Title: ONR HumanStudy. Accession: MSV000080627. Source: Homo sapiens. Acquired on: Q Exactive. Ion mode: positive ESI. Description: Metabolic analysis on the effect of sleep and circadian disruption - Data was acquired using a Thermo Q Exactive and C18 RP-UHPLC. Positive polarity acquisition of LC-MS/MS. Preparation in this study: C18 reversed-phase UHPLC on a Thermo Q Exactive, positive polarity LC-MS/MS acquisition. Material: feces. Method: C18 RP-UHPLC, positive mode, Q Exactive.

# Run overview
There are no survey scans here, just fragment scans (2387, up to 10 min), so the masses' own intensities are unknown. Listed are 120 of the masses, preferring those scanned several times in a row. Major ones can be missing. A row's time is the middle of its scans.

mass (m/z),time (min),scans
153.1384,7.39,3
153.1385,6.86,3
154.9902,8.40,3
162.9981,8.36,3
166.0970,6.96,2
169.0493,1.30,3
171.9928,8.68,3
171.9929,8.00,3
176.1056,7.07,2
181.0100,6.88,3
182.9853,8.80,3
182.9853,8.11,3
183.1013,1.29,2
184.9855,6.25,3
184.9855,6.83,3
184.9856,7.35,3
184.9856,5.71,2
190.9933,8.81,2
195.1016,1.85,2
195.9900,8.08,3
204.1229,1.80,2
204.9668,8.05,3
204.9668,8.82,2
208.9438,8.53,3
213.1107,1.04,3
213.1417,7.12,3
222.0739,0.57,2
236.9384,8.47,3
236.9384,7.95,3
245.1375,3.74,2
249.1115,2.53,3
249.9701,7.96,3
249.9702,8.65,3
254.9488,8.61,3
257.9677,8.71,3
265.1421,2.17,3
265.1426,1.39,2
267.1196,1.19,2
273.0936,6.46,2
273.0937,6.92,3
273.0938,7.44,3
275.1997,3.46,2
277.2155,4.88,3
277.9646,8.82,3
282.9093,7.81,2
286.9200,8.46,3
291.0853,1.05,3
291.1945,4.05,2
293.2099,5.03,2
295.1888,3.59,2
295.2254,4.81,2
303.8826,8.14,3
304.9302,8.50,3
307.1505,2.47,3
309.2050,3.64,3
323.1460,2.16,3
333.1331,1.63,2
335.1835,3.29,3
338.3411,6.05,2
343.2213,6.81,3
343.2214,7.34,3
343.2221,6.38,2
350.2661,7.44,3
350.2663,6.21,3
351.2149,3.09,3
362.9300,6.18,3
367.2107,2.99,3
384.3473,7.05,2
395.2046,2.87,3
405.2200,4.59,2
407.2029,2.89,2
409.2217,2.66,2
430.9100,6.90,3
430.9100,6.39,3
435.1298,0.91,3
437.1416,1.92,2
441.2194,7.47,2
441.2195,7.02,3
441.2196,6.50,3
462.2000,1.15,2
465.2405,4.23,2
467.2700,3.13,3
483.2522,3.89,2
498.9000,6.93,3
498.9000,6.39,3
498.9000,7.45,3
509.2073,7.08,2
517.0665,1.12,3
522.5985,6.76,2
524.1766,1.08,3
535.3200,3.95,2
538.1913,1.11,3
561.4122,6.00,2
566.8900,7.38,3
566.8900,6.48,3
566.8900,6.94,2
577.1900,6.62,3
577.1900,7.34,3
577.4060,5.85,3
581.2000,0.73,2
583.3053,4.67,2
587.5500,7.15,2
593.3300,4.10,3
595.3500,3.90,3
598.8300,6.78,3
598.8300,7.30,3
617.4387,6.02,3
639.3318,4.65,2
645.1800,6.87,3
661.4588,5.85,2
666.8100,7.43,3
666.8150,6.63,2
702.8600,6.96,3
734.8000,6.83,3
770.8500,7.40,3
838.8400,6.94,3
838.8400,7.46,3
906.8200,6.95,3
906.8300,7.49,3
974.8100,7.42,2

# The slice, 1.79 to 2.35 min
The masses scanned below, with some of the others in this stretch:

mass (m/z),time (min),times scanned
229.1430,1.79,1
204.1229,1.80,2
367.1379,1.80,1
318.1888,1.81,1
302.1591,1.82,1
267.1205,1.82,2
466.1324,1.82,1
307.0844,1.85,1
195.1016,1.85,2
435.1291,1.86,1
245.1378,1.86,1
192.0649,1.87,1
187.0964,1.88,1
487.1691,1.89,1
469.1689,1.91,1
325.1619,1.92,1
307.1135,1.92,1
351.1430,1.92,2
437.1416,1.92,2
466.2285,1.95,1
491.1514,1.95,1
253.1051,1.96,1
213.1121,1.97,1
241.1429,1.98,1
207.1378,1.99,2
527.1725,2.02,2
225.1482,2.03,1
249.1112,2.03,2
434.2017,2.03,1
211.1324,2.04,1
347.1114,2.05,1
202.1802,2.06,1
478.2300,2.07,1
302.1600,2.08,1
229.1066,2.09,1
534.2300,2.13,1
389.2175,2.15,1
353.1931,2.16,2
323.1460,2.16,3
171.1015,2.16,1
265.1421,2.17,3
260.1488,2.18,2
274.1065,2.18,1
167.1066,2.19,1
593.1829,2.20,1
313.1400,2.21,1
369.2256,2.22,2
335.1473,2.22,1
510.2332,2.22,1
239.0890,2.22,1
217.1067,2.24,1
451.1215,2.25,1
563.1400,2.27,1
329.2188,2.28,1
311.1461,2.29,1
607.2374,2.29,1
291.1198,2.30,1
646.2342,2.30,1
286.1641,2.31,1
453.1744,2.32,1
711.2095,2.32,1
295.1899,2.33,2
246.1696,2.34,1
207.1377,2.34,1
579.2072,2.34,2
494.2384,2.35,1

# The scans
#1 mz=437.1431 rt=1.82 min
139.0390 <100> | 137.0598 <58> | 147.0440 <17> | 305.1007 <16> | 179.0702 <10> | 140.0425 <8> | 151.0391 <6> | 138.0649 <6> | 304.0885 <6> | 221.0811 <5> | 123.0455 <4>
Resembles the [M+H]+ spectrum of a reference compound (OCC1OC(Oc2cc(O)c3c(c2)OC(c2ccc(O)c(O)c2)C(O)C3)C(O)C1O, m/z 423.1286); the precursor differs by +CH2. Formula C21H24O10, [M+H]+. Reads as one more CH2 (methylated form or homolog). The link is tentative.
Peak formulas, by exact mass: 137.0598 C8H9O2+; 139.0390 C7H7O3+; 147.0440 C9H7O2+; 151.0391 C8H7O3+; 179.0702 C10H11O3+; 221.0811 C12H13O4+; 305.1007 C16H17O6+

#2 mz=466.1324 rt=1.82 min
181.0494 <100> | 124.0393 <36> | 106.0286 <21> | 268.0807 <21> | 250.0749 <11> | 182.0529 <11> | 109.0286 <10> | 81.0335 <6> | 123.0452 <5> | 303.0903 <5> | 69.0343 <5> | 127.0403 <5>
Likely formula C21H23NO11 ([M+H]+, ion C21H24NO11+). Estimated probability 0.97. Class: Tannins.
Peak formulas, by exact mass: 69.0343 C4H5O+; 81.0335 C5H5O+; 106.0286 C6H4NO+; 109.0286 C6H5O2+; 123.0452 C7H7O2+; 124.0393 C6H6NO2+; 181.0494 C9H9O4+; 268.0807 C12H14NO6+

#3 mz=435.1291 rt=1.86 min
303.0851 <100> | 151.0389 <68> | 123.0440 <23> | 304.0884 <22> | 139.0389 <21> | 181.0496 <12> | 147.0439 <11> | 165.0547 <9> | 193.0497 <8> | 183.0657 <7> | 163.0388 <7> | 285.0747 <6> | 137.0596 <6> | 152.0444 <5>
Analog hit: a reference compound | OCC1OC(Oc2cc(O)c3c(c2)OC(c2ccc(O)c(O)c2)C(O)C3)C(O)C1O | [M+H]+ | delta +12.0000 | +C. Likely C21H22O10, observed as [M+H]+. The link is tentative.
Peak formulas, by exact mass: 123.0440 C7H7O2+; 137.0596 C8H9O2+; 139.0389 C7H7O3+; 147.0439 C9H7O2+; 151.0389 C8H7O3+; 163.0388 C9H7O3+; 165.0547 C9H9O3+; 181.0496 C9H9O4+; 193.0497 C10H9O4+; 285.0747 C16H13O5+; 303.0851 C16H15O6+

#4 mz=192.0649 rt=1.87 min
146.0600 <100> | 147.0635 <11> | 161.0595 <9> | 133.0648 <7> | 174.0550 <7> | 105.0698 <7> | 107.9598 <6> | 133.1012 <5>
Tentatively 5-hydroxyindole-3-acetic acid, O=C(O)Cc1c[nH]c2ccc(O)cc12 (C10H9NO3, [M+H]+). Estimated probability 0.53. Class: Indoles and derivatives.
Peak formulas, by exact mass: 105.0698 C8H9+; 133.0648 C9H9O+; 146.0600 C9H8NO+; 174.0550 C10H8NO2+
Ranked candidates for C10H9NO3 [M+H]+: 5-hydroxyindole-3-acetic acid, O=C(O)Cc1c[nH]c2ccc(O)cc12 (0.53); (2-oxo-2,3-dihydro-1H-indol-3-yl)acetic acid, O=C(O)CC1C(O)=Nc2ccccc21 (0.07); other (0.40)

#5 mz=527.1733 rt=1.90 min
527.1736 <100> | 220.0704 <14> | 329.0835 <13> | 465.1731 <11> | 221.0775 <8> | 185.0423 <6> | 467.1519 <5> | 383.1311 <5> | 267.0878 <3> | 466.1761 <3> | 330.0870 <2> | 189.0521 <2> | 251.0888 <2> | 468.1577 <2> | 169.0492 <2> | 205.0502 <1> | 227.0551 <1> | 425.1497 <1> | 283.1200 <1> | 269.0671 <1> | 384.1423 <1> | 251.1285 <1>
Likely formula C22H32O13 ([M+Na]+, ion C22H32NaO13+). Estimated probability 0.97. Class: Saccharolipids.
Peak formulas, by exact mass: 169.0492 C8H9O4+; 185.0423 C6H10NaO5+; 189.0521 C9H10NaO3+; 205.0502 C11H9O4+; 221.0775 C10H14NaO4+; 227.0551 C10H11O6+; 251.0888 C11H16NaO5+; 251.1285 C14H19O4+; 267.0878 C13H15O6+; 269.0671 C12H13O7+; 329.0835 C12H18NaO9+; 465.1731 C21H30NaO10+; 467.1519 C20H28NaO11+; 527.1736 C22H32NaO13+ (precursor)
Ranked candidates for C22H32O13 [M+Na]+: COc1cc(CCO)cc(OC)c1OC1OC(COC(=O)CC(C)(O)CC(=O)O)C(O)C(O)C1O (in silico) (0.10); COc1cc(CC(O)CO)ccc1OC1OC(COC(=O)CC(C)(O)CC(=O)O)C(O)C(O)C1O (in silico) (0.04); other (0.86)

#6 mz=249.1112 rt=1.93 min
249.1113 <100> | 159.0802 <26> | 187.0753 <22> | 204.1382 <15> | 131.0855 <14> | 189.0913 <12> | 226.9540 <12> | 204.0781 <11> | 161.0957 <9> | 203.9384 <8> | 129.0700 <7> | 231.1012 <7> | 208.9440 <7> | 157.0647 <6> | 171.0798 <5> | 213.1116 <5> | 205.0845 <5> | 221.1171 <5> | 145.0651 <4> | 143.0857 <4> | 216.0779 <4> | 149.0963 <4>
Composition C14H17O4+; not identified further. Estimated probability 1.00.
Peak formulas, by exact mass: 129.0700 C10H9+; 131.0855 C10H11+; 143.0857 C11H11+; 145.0651 C10H9O+; 157.0647 C11H9O+; 159.0802 C11H11O+; 161.0957 C11H13O+; 171.0798 C12H11O+; 187.0753 C12H11O2+; 189.0913 C12H13O2+; 205.0845 C12H13O3+; 221.1171 C13H17O3+; 231.1012 C14H15O3+; 249.1113 C14H17O4+ (precursor)

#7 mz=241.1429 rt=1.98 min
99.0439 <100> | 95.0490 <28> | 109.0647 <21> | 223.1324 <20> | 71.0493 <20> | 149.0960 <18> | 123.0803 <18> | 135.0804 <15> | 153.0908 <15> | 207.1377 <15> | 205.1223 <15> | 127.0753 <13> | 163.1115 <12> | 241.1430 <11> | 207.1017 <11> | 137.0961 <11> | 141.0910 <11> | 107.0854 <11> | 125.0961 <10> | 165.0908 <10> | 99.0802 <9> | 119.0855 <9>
Composition C13H21O4+; not identified further. Estimated probability 0.99.
Peak formulas, by exact mass: 71.0493 C4H7O+; 95.0490 C6H7O+; 99.0439 C5H7O2+; 99.0802 C6H11O+; 107.0854 C8H11+; 109.0647 C7H9O+; 119.0855 C9H11+; 127.0753 C7H11O2+; 137.0961 C9H13O+; 141.0910 C8H13O2+; 153.0908 C9H13O2+; 163.1115 C11H15O+; 165.0908 C10H13O2+; 205.1223 C13H17O2+; 207.1017 C12H15O3+; 223.1324 C13H19O3+; 241.1430 C13H21O4+ (precursor)
Ranked candidates for C13H20O4 [M+H]+: tridecane-2,5,8,11-tetrone, CCC(=O)CCC(=O)CCC(=O)CCC(C)=O (0.10); tridecane-2,5,8,12-tetrone, CC(=O)CCCC(=O)CCC(=O)CCC(C)=O (0.06); tridecane-2,5,9,12-tetrone, CC(=O)CCC(=O)CCCC(=O)CCC(C)=O (0.06); other (0.78)

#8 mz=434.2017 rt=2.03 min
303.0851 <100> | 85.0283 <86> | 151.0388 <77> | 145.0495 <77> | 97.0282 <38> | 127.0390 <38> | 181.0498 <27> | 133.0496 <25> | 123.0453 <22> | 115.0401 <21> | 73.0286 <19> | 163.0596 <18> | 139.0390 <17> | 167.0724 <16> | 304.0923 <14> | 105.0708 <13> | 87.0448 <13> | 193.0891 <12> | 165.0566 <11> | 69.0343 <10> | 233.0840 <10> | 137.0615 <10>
Tentatively OCC1OC(OC2C(O)COC(OCCc3ccccc3)C2O)C(O)C(O)C1O or a related isomer (C19H28O10, [M+NH4]+). Estimated probability 0.51. Class: Organooxygen compounds.
Peak formulas, by exact mass: 69.0343 C4H5O+; 73.0286 C3H5O2+; 85.0283 C4H5O2+; 87.0448 C4H7O2+; 97.0282 C5H5O2+; 105.0708 C8H9+; 115.0401 C5H7O3+; 127.0390 C6H7O3+; 133.0496 C5H9O4+; 139.0390 C7H7O3+; 145.0495 C6H9O4+; 151.0388 C8H7O3+; 163.0596 C6H11O5+; 181.0498 C9H9O4+; 303.0851 C16H15O6+

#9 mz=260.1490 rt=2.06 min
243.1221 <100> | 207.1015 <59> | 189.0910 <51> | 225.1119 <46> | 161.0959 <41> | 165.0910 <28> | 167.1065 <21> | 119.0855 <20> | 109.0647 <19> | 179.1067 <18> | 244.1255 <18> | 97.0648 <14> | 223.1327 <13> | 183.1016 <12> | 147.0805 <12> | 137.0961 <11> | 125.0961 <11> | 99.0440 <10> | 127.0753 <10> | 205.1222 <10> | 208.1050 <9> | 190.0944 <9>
Likely formula C12H18O5 ([M+NH4]+, ion C12H22NO5+). Estimated probability 0.94.
Peak formulas, by exact mass: 97.0648 C6H9O+; 99.0440 C5H7O2+; 109.0647 C7H9O+; 119.0855 C9H11+; 127.0753 C7H11O2+; 137.0961 C9H13O+; 147.0805 C10H11O+; 161.0959 C11H13O+; 165.0910 C10H13O2+; 167.1065 C10H15O2+; 179.1067 C11H15O2+; 183.1016 C10H15O3+; 189.0910 C12H13O2+; 207.1015 C12H15O3+; 225.1119 C12H17O4+; 243.1221 C12H19O5+

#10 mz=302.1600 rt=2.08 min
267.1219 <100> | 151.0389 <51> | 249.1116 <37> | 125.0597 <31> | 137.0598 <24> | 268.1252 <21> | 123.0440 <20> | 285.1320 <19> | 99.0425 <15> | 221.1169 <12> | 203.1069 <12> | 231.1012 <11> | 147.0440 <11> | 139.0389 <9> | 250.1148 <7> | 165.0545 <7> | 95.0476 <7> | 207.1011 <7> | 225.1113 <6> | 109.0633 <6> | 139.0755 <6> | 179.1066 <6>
Likely formula C14H20O6 ([M+NH4]+, ion C14H24NO6+). Estimated probability 0.99.
Peak formulas, by exact mass: 123.0440 C7H7O2+; 125.0597 C7H9O2+; 137.0598 C8H9O2+; 139.0389 C7H7O3+; 139.0755 C8H11O2+; 147.0440 C9H7O2+; 151.0389 C8H7O3+; 165.0545 C9H9O3+; 179.1066 C11H15O2+; 203.1069 C13H15O2+; 207.1011 C12H15O3+; 221.1169 C13H17O3+; 225.1113 C12H17O4+; 231.1012 C14H15O3+; 249.1116 C14H17O4+; 267.1219 C14H19O5+; 285.1320 C14H21O6+

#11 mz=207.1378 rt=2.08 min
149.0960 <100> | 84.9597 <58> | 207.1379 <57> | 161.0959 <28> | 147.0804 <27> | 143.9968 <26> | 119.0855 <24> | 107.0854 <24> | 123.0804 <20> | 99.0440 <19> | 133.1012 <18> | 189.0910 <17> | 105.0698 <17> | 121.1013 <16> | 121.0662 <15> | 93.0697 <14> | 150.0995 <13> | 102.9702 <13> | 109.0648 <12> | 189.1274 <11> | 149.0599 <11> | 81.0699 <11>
Composition C13H19O2+; not identified further. Possibly formed in the source. Estimated probability 1.00.
Peak formulas, by exact mass: 81.0699 C6H9+; 93.0697 C7H9+; 99.0440 C5H7O2+; 105.0698 C8H9+; 107.0854 C8H11+; 109.0648 C7H9O+; 119.0855 C9H11+; 133.1012 C10H13+; 147.0804 C10H11O+; 149.0599 C9H9O2+; 161.0959 C11H13O+; 189.1274 C13H17O+; 207.1379 C13H19O2+ (precursor)

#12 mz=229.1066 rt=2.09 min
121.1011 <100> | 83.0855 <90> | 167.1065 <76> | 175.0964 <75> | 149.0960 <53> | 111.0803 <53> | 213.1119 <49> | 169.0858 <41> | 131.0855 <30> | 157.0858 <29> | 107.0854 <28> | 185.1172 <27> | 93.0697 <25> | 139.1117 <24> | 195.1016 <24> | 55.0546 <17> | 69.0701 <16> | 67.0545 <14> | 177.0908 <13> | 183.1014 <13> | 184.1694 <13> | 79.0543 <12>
Composition C11H17O5+; not identified further. Estimated probability 0.96.
Peak formulas, by exact mass: 55.0546 C4H7+; 67.0545 C5H7+; 69.0701 C5H9+; 79.0543 C6H7+; 83.0855 C6H11+; 93.0697 C7H9+; 107.0854 C8H11+; 111.0803 C7H11O+; 131.0855 C10H11+; 139.1117 C9H15O+; 157.0858 C8H13O3+; 167.1065 C10H15O2+; 169.0858 C9H13O3+; 175.0964 C8H15O4+; 183.1014 C10H15O3+; 185.1172 C10H17O3+

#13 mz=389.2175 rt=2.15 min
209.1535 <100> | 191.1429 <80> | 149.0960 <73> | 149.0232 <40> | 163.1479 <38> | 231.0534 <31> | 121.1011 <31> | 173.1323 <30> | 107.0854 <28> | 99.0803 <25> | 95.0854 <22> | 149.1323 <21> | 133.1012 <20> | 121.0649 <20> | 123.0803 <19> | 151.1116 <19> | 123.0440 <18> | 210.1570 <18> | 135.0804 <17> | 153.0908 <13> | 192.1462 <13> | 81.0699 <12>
Likely formula C19H32O8 ([M+H]+, ion C19H33O8+). Estimated probability 0.95.
Peak formulas, by exact mass: 81.0699 C6H9+; 95.0854 C7H11+; 99.0803 C6H11O+; 107.0854 C8H11+; 121.0649 C8H9O+; 123.0440 C7H7O2+; 133.1012 C10H13+; 149.0232 C8H5O3+; 149.1323 C11H17+; 151.1116 C10H15O+; 153.0908 C9H13O2+; 163.1479 C12H19+; 173.1323 C13H17+; 191.1429 C13H19O+; 209.1535 C13H21O2+

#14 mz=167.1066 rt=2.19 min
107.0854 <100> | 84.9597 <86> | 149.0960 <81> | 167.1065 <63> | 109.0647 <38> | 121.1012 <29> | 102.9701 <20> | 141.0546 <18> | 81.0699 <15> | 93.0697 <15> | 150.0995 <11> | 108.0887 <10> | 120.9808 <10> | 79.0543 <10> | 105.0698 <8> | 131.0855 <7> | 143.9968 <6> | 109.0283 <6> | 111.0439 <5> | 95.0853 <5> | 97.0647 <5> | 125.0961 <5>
Composition C10H15O2+; not identified further. Estimated probability 1.00.
Peak formulas, by exact mass: 79.0543 C6H7+; 81.0699 C6H9+; 93.0697 C7H9+; 95.0853 C7H11+; 97.0647 C6H9O+; 105.0698 C8H9+; 107.0854 C8H11+; 109.0283 C6H5O2+; 109.0647 C7H9O+; 111.0439 C6H7O2+; 131.0855 C10H11+; 167.1065 C10H15O2+ (precursor)

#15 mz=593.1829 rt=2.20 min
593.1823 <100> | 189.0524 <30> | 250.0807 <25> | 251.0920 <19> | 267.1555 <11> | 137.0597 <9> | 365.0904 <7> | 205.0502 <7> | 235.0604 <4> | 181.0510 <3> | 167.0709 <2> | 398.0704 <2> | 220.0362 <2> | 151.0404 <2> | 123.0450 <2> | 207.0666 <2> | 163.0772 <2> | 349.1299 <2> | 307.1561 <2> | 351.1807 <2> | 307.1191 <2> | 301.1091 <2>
Likely formula C26H34O14 ([M+Na]+, ion C26H34NaO14+). Estimated probability 0.95.
Peak formulas, by exact mass: 123.0450 C7H7O2+; 137.0597 C8H9O2+; 167.0709 C9H11O3+; 189.0524 C9H10NaO3+; 205.0502 C11H9O4+; 207.0666 C11H11O4+; 235.0604 C12H11O5+; 251.0920 C13H15O5+; 267.1555 C13H24NaO4+; 301.1091 C17H17O5+; 307.1191 C16H19O6+; 307.1561 C17H23O5+; 349.1299 C18H21O7+; 351.1807 C19H27O6+; 365.0904 C10H21O14+; 593.1823 C26H34NaO14+ (precursor)
Ranked candidates for C26H34O14 [M+Na]+: COc1cc(C(=O)OCC2OC(Oc3c(OC)cc(CC(O)CO)cc3OC)C(O)C(O)C2O)cc(OC)c1O (in silico) (0.19); other (0.81)

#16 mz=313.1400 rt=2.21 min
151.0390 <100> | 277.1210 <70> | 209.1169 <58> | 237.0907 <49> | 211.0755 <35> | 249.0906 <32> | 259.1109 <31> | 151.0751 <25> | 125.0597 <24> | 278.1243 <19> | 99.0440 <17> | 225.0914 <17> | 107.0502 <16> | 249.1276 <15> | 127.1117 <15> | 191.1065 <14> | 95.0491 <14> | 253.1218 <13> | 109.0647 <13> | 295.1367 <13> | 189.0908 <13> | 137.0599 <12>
Likely formula C19H20O4 ([M+H]+, ion C19H21O4+). Estimated probability 0.73.
Peak formulas, by exact mass: 95.0491 C6H7O+; 99.0440 C5H7O2+; 107.0502 C7H7O+; 109.0647 C7H9O+; 125.0597 C7H9O2+; 127.1117 C8H15O+; 137.0599 C8H9O2+; 151.0390 C8H7O3+; 151.0751 C9H11O2+; 189.0908 C12H13O2+; 191.1065 C12H15O2+; 209.1169 C12H17O3+; 211.0755 C14H11O2+; 225.0914 C15H13O2+; 237.0907 C16H13O2+; 249.0906 C17H13O2+; 249.1276 C18H17O+; 253.1218 C17H17O2+; 259.1109 C19H15O+; 277.1210 C19H17O2+

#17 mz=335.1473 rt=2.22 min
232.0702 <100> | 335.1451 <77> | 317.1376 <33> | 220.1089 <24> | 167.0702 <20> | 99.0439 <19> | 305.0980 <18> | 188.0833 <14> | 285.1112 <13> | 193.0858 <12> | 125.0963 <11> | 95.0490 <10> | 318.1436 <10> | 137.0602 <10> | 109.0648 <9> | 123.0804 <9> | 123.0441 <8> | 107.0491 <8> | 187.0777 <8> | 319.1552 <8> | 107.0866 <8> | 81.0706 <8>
Mass differences fit H2O to 317.1376. Fragments with one fitting formula: 107.0866 C8H11+, 81.0706 C6H9+. Formula: undetermined. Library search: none.

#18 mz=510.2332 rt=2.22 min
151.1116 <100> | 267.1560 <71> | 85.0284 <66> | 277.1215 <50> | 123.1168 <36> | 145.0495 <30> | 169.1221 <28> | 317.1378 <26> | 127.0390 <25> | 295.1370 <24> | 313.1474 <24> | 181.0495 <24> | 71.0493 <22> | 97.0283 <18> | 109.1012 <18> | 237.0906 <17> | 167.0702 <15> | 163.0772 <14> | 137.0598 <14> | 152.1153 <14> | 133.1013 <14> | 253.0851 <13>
Likely formula C25H32O10 ([M+NH4]+, ion C25H36NO10+). This scan alone may not settle the call. Estimated probability 0.88.
Peak formulas, by exact mass: 71.0493 C4H7O+; 85.0284 C4H5O2+; 97.0283 C5H5O2+; 109.1012 C8H13+; 123.1168 C9H15+; 127.0390 C6H7O3+; 133.1013 C10H13+; 137.0598 C8H9O2+; 145.0495 C6H9O4+; 151.1116 C10H15O+; 167.0702 C9H11O3+; 169.1221 C10H17O2+; 181.0495 C9H9O4+; 237.0906 C16H13O2+; 253.0851 C16H13O3+; 277.1215 C19H17O2+; 295.1370 C12H23O8+; 313.1474 C12H25O9+; 317.1378 C18H21O5+

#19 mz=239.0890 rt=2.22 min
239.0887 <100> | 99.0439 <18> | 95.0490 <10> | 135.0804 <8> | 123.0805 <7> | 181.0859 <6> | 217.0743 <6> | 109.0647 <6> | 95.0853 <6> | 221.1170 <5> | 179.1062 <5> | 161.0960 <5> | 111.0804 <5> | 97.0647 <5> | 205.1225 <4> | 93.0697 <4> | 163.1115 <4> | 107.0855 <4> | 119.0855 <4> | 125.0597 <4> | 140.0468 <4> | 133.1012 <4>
Likely formula C10H16O5 ([M+Na]+, ion C10H16NaO5+). Estimated probability 0.82.
Peak formulas, by exact mass: 93.0697 C7H9+; 95.0490 C6H7O+; 95.0853 C7H11+; 97.0647 C6H9O+; 99.0439 C5H7O2+; 107.0855 C8H11+; 109.0647 C7H9O+; 111.0804 C7H11O+; 119.0855 C9H11+; 125.0597 C7H9O2+; 181.0859 C10H13O3+; 239.0887 C10H16NaO5+ (precursor)

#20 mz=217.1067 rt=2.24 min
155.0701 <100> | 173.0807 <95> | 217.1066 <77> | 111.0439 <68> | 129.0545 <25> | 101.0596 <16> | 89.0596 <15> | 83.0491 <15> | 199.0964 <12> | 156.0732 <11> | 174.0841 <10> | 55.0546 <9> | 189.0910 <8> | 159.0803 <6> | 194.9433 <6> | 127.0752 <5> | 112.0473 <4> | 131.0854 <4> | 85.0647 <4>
Comes out with scan 19, and the two masses fit one molecule, C10H16O5, as [M+Na]+ there and [M+H]+ here. Tentatively Lactone G (AA-DEG), O=C1CCCCC(=O)OCCOCCO1 (C10H16O5, [M+H]+). Estimated probability 0.62.
Peak formulas, by exact mass: 55.0546 C4H7+; 83.0491 C5H7O+; 85.0647 C5H9O+; 89.0596 C4H9O2+; 101.0596 C5H9O2+; 111.0439 C6H7O2+; 127.0752 C7H11O2+; 129.0545 C6H9O3+; 155.0701 C8H11O3+; 173.0807 C8H13O4+; 199.0964 C10H15O4+; 217.1066 C10H17O5+ (precursor)
Ranked candidates for C10H16O5 [M+H]+: Lactone G (AA-DEG), O=C1CCCCC(=O)OCCOCCO1 (0.62); other (0.38)

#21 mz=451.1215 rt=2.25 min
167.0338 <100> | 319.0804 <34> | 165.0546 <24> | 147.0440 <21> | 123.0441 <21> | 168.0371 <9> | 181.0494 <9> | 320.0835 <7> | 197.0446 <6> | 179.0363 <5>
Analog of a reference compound (OCC1OC(Oc2cc(O)c3c(c2)OC(c2ccc(O)c(O)c2)C(O)C3)C(O)C1O); mass difference +27.9949, +CO. That gives C21H22O11 ([M+H]+). Treat the relationship as a lead only.
Peak formulas, by exact mass: 123.0441 C7H7O2+; 147.0440 C9H7O2+; 165.0546 C9H9O3+; 167.0338 C8H7O4+; 181.0494 C9H9O4+; 197.0446 C9H9O5+; 319.0804 C16H15O7+

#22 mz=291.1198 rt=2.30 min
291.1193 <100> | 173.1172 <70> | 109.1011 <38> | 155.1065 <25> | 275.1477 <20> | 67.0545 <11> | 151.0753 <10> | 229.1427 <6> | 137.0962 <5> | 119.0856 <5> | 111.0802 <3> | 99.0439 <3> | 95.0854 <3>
Likely formula C14H20O5 ([M+Na]+, ion C14H20NaO5+). This ion alone may not settle the call. Estimated probability 0.91.
Peak formulas, by exact mass: 67.0545 C5H7+; 95.0854 C7H11+; 99.0439 C5H7O2+; 109.1011 C8H13+; 111.0802 C7H11O+; 119.0856 C9H11+; 137.0962 C9H13O+; 151.0753 C9H11O2+; 155.1065 C9H15O2+; 173.1172 C9H17O3+; 291.1193 C14H20NaO5+ (precursor)

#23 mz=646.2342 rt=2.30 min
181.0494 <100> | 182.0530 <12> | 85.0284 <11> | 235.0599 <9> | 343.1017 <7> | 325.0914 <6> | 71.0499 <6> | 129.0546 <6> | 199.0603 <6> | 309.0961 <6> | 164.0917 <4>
Likely formula C28H36O16 ([M+NH4]+, ion C28H40NO16+). Estimated probability 1.00. Class: Tannins.
Peak formulas, by exact mass: 71.0499 C4H7O+; 85.0284 C4H5O2+; 129.0546 C6H9O3+; 164.0917 C6H14NO4+; 181.0494 C9H9O4+; 199.0603 C9H11O5+; 235.0599 C12H11O5+; 309.0961 C15H17O7+; 325.0914 C15H17O8+; 343.1017 C15H19O9+

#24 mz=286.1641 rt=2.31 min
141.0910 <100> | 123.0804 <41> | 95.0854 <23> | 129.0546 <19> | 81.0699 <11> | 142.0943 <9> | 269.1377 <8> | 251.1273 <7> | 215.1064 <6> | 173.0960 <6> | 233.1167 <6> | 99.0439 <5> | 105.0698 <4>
Appears at about the same time as scan 22, and together they fit one molecule, C14H20O5, as [M+Na]+ there and [M+NH4]+ here. So this ion is probably C14H24NO5+.
Peak formulas, by exact mass: 81.0699 C6H9+; 95.0854 C7H11+; 99.0439 C5H7O2+; 105.0698 C8H9+; 129.0546 C6H9O3+; 141.0910 C8H13O2+; 173.0960 C12H13O+; 215.1064 C14H15O2+; 233.1167 C14H17O3+; 251.1273 C14H19O4+; 269.1377 C14H21O5+
Ranked candidates for C14H20O5 [M+NH4]+: CC1(C2CCC(C3(C)CCC(=O)O3)O2)CCC(=O)O1 (0.10); other (0.90)

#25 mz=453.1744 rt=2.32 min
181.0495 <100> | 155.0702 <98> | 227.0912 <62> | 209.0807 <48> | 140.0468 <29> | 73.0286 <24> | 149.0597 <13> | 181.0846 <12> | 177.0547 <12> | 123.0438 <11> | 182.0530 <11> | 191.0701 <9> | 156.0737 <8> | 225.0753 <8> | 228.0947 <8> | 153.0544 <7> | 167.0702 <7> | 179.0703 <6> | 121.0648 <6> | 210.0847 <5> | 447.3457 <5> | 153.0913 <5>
Composition C22H29O10+; not identified further. Estimated probability 1.00. Class: Organooxygen compounds.
Peak formulas, by exact mass: 73.0286 C3H5O2+; 121.0648 C8H9O+; 123.0438 C7H7O2+; 149.0597 C9H9O2+; 153.0544 C8H9O3+; 153.0913 C9H13O2+; 155.0702 C8H11O3+; 167.0702 C9H11O3+; 177.0547 C10H9O3+; 179.0703 C10H11O3+; 181.0495 C9H9O4+; 181.0846 C10H13O3+; 191.0701 C11H11O3+; 209.0807 C11H13O4+; 225.0753 C11H13O5+; 227.0912 C11H15O5+

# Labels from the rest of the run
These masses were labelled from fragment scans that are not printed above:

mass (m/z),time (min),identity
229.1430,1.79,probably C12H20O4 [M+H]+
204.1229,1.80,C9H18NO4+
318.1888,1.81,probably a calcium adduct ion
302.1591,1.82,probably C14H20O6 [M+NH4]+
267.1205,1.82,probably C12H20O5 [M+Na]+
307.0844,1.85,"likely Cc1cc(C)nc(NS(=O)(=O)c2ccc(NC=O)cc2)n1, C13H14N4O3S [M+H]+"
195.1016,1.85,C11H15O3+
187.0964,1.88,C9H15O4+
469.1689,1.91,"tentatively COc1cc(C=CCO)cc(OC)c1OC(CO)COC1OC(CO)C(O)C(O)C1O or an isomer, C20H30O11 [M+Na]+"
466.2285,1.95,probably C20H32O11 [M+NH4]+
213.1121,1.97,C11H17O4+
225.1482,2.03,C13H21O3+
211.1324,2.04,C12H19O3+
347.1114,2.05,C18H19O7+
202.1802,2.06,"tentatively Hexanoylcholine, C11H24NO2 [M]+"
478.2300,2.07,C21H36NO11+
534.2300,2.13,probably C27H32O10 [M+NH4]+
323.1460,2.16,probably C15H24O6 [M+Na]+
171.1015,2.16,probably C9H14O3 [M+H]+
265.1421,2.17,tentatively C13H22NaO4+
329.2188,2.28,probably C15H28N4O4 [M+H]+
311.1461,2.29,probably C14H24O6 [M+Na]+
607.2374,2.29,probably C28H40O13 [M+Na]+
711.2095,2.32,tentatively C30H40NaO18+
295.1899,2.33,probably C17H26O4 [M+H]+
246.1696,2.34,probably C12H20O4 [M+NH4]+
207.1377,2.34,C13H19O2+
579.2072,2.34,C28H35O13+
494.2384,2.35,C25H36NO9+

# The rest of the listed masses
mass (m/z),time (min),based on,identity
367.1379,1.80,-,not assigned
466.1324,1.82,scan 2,probably C21H23NO11 [M+H]+
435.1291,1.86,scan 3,probably C21H22O10 [M+H]+
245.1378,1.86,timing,probably [M+H]+ of the molecule that gives 267.1205 (C12H20O5)
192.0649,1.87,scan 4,"tentatively 5-hydroxyindole-3-acetic acid, C10H9NO3 [M+H]+"
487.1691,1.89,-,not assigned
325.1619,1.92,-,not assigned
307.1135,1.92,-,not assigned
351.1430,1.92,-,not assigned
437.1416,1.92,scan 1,probably C21H24O10 [M+H]+
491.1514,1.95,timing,probably [M+2Na-H]+ of the molecule that gives 469.1689 (C20H30O11)
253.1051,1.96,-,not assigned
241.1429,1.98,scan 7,C13H21O4+
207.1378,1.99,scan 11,C13H19O2+
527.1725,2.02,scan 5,probably C22H32O13 [M+Na]+
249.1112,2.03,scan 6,C14H17O4+
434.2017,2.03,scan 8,"tentatively OCC1OC(OC2C(O)COC(OCCc3ccccc3)C2O)C(O)C(O)C1O or an isomer, C19H28O10 [M+NH4]+"
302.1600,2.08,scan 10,probably C14H20O6 [M+NH4]+
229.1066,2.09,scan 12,C11H17O5+
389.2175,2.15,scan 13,probably C19H32O8 [M+H]+
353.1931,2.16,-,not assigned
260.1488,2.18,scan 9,probably C12H18O5 [M+NH4]+
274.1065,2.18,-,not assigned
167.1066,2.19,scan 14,C10H15O2+
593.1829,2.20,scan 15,probably C26H34O14 [M+Na]+
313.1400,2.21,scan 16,probably C19H20O4 [M+H]+
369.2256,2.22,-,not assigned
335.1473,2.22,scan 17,not assigned
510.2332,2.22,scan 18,probably C25H32O10 [M+NH4]+
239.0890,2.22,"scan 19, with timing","probably [M+Na]+ of the molecule that gives 217.1067 (tentatively Lactone G (AA-DEG)), usually a lab contaminant"
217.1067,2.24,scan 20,"tentatively Lactone G (AA-DEG), C10H16O5 [M+H]+, usually a lab contaminant"
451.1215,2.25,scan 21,probably C21H22O11 [M+H]+
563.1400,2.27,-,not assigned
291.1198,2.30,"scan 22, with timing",probably [M+Na]+ of the molecule that gives 286.1641 (C14H20O5)
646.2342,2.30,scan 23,probably C28H36O16 [M+NH4]+
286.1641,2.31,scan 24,probably C14H20O5 [M+NH4]+
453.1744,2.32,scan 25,C22H29O10+

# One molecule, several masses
- At 1.82 min, 2 masses probably come from one molecule, C12H20O5: 267.1205 [M+Na]+ and 245.1378 [M+H]+.
- At 1.91 min, 2 masses probably come from one molecule, tentatively COc1cc(C=CCO)cc(OC)c1OC(CO)COC1OC(CO)C(O)C(O)C1O or an isomer (C20H30O11): 469.1689 [M+Na]+ and 491.1514 [M+2Na-H]+.
- At 2.24 min, 2 masses probably come from one molecule, tentatively Lactone G (AA-DEG) (C10H16O5), usually a lab contaminant: 217.1067 [M+H]+ and 239.0890 [M+Na]+.
- At 2.31 min, 2 masses probably come from one molecule, C14H20O5: 286.1641 [M+NH4]+ and 291.1198 [M+Na]+.